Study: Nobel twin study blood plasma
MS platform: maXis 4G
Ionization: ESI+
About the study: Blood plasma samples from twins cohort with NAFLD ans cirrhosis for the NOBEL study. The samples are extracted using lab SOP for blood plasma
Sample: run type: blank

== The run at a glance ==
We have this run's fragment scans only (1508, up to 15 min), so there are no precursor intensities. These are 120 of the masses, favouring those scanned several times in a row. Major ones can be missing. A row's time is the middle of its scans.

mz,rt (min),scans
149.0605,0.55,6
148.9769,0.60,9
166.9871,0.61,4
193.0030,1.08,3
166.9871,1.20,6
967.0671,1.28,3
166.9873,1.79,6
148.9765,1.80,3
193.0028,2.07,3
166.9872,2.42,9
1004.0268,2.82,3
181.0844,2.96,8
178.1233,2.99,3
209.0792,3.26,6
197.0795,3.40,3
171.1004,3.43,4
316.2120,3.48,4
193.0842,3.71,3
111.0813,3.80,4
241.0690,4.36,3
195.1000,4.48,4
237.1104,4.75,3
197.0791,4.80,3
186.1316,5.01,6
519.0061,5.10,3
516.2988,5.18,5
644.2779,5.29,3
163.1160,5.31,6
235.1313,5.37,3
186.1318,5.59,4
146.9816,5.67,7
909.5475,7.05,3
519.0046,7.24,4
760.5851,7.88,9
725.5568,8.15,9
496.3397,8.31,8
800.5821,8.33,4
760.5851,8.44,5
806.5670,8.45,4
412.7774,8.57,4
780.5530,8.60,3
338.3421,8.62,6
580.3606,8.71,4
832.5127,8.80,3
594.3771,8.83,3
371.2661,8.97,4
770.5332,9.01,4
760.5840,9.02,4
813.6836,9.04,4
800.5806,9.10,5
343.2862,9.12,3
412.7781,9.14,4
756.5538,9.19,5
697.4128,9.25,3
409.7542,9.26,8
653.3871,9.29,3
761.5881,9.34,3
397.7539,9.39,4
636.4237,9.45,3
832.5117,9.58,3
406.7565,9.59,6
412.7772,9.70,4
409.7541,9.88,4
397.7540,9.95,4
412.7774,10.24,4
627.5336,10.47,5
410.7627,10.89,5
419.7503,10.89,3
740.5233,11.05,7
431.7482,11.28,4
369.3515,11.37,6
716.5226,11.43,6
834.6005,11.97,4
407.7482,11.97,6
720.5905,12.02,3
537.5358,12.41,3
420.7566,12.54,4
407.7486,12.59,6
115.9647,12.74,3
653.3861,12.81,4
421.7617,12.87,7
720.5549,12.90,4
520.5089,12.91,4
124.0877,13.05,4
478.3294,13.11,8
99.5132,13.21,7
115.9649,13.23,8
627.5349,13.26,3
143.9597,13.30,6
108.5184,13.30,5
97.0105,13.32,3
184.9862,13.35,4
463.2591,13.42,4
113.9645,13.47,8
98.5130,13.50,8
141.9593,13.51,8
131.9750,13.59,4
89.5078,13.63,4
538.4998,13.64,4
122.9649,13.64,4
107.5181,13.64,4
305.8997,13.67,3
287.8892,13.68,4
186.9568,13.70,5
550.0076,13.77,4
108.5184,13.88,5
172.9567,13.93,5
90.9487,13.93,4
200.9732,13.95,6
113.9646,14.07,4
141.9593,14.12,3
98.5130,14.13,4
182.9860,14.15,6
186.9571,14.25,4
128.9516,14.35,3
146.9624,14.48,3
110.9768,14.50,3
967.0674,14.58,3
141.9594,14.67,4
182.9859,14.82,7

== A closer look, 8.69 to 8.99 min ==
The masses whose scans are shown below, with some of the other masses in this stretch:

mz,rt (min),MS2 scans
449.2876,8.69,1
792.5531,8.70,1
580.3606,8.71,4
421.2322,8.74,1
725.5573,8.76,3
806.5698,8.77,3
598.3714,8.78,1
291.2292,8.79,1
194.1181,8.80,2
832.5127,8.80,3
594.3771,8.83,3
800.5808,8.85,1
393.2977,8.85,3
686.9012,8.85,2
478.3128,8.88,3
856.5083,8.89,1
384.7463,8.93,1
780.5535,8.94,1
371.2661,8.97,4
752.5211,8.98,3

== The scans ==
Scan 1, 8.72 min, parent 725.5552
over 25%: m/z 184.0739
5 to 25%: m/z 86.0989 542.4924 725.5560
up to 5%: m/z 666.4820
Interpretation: Likely the lipid SM 36:4;O2 (C41H77N2O6P, [M+H]+).
Peaks: 542.4924 C36H64NO2+ loss of C5H14NO4P; 184.0739 C5H15NO4P+

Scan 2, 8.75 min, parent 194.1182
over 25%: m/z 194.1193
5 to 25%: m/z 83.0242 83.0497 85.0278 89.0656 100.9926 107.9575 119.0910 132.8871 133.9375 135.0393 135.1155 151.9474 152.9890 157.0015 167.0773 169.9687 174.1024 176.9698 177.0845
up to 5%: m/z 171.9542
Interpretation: No annotation.

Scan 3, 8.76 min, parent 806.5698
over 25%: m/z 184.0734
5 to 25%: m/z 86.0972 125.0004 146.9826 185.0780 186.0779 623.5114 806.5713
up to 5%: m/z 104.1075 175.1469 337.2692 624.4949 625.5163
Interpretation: Likely the lipid PC 38:6 (C46H80NO8P, [M+H]+).
Peaks: 806.5713 precursor; 184.0734 C5H15NO4P+; 125.0004 C2H6O4P+; 86.0972 C5H12N+

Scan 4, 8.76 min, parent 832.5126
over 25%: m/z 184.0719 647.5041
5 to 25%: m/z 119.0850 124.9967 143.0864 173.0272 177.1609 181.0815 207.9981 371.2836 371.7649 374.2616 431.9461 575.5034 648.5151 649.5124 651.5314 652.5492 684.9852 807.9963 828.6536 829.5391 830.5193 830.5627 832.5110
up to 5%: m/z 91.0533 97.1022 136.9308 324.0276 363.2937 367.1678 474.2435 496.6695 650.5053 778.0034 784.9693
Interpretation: Best ion formula, uncertain: C46H75NO10P+.

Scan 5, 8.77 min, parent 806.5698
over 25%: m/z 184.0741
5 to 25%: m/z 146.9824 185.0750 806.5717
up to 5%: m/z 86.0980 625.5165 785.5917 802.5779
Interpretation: A weak lead: PC 38:6, C46H80NO8P, [M+H]+. A better scan would help confirm this.
Peaks: 806.5717 precursor; 184.0741 C5H15NO4P+

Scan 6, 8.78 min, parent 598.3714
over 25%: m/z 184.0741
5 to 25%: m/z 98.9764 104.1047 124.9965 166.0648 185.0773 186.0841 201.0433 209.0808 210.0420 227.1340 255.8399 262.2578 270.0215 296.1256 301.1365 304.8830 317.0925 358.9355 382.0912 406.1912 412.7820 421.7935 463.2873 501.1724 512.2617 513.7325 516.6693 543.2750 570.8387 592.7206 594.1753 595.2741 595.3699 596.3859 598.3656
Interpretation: Best ion formula, uncertain: C28H57NO10P+. Another ion of the same compound would help confirm this.
Peaks: 598.3656 precursor; 512.2617 C22H43NO10P+ loss of C6H14; 317.0925 C17H18O4P+; 296.1256 C11H23NO6P+; 209.0808 C11H13O4+; 184.0741 C5H15NO4P+; 166.0648 C12H8N+

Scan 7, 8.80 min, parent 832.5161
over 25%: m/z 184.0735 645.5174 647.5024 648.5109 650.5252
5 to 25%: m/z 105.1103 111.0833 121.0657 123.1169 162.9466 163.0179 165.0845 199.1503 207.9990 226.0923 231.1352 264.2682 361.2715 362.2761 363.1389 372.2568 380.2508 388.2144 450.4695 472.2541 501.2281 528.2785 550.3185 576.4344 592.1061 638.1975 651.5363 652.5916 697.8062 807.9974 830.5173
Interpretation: Best ion formula, uncertain: C46H75NO10P+. A better scan would help confirm this.
Peaks: 651.5363 C43H71O4+ loss of C3H4NO6P; 648.5109 C39H71NO4P+ loss of C7H4O6; 550.3185 C33H44NO6+; 501.2281 C27H36NO6P+•; 388.2144 C23H33O3P+•; 363.1389 C26H19O2+; 264.2682 C18H34N+; 226.0923 C7H16NO7+; 184.0735 C5H15NO4P+; 123.1169 C9H15+; 121.0657 C8H9O+

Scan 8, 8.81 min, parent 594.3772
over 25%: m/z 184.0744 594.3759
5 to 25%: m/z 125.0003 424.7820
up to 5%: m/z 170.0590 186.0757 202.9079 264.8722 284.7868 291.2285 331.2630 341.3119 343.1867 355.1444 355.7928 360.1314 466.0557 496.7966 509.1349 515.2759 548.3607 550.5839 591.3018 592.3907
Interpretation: Best ion formula, uncertain: C29H57NO9P+.

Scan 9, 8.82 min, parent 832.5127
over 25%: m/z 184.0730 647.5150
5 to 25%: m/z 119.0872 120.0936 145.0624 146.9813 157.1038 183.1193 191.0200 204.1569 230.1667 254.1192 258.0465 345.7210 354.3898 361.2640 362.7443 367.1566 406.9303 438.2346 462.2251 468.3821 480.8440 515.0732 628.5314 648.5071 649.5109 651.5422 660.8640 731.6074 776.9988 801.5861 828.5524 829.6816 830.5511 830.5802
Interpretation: Likely formula C46H74NO10P ([M+H]+, ion C46H75NO10P+). Class: Glycerophospholipids.
Peaks: 647.5150 C40H72O4P+ loss of C6H3NO6; 628.5314 C40H70NO4+; 462.2251 C21H37NO8P+; 184.0730 C5H15NO4P+

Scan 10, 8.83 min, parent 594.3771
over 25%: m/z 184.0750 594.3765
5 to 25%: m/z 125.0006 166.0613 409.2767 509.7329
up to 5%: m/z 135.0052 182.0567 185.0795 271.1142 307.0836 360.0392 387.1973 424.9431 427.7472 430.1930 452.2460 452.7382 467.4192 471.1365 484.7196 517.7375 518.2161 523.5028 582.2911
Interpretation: Likely the lipid PC 21:1;O (C29H56NO9P, [M+H]+).
Peaks: 594.3765 precursor; 184.0750 C12H10NO+; 182.0567 C5H13NO4P+; 125.0006 C2H6O4P+

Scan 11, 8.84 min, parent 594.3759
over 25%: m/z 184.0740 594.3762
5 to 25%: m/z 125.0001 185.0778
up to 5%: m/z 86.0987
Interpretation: A weak lead: PC 21:1;O, C29H56NO9P, [M+H]+.
Peaks: 594.3762 precursor; 184.0740 C5H15NO4P+; 125.0001 C2H6O4P+

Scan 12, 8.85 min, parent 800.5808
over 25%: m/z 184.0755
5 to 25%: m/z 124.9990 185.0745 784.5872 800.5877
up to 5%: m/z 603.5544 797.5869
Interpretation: Likely the lipid PC 36:3;O (C44H82NO9P, [M+H]+).
Peaks: 800.5877 precursor; 184.0755 C12H10NO+; 124.9990 C2H6O4P+

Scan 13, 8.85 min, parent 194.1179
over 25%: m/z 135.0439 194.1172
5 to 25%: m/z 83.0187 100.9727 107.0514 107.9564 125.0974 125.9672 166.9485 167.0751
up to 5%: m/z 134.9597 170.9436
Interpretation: Best ion formula, uncertain: C11H16NO2+.

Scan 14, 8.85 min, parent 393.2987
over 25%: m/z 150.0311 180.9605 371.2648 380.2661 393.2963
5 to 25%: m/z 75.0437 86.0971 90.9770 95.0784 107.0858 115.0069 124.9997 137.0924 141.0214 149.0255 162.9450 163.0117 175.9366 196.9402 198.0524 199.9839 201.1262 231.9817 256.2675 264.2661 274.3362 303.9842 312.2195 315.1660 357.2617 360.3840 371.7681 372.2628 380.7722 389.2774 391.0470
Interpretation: No annotation.

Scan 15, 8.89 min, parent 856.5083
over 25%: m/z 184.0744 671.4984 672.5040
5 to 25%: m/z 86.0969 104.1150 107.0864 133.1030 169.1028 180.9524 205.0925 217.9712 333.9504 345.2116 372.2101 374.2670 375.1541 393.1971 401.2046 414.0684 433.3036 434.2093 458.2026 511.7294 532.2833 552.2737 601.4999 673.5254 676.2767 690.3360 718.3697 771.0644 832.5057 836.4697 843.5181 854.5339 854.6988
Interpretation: PS 42:10, C48H74NO10P, [M+H]+; phosphatidylserine by its class-specific fragments.
Peaks: 718.3697 C38H57NO10P+ loss of C10H18; 601.4999 C42H65O2+; 552.2737 C28H43NO8P+; 532.2833 C29H43NO6P+; 374.2670 C23H36NO3+; 180.9524 C3H2O7P+; 107.0864 C8H11+

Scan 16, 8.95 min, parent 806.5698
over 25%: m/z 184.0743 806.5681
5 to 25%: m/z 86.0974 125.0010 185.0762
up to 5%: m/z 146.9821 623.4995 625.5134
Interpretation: The ion is C46H81NO8P+. A better scan would help confirm this.

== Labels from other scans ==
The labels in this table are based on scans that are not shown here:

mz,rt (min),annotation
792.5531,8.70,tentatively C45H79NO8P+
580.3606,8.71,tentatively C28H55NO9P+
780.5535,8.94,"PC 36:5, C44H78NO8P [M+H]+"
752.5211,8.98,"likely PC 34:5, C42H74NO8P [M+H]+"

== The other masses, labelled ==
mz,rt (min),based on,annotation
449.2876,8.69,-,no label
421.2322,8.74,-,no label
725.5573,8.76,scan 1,"likely SM 36:4;O2, C41H77N2O6P [M+H]+"
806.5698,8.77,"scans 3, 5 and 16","likely PC 38:6, C46H80NO8P [M+H]+"
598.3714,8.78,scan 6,tentatively C28H57NO10P+
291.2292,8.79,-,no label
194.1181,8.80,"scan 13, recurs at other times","tentatively C11H16NO2+ (perhaps background, or a peak's tail)"
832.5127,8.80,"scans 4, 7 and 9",probably C46H74NO10P [M+H]+
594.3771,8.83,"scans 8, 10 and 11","likely PC 21:1;O, C29H56NO9P [M+H]+"
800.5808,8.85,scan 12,"likely PC 36:3;O, C44H82NO9P [M+H]+"
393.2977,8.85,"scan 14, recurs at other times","no label (perhaps background, or a peak's tail)"
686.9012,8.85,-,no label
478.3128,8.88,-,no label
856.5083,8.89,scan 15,"PS 42:10, C48H74NO10P [M+H]+"
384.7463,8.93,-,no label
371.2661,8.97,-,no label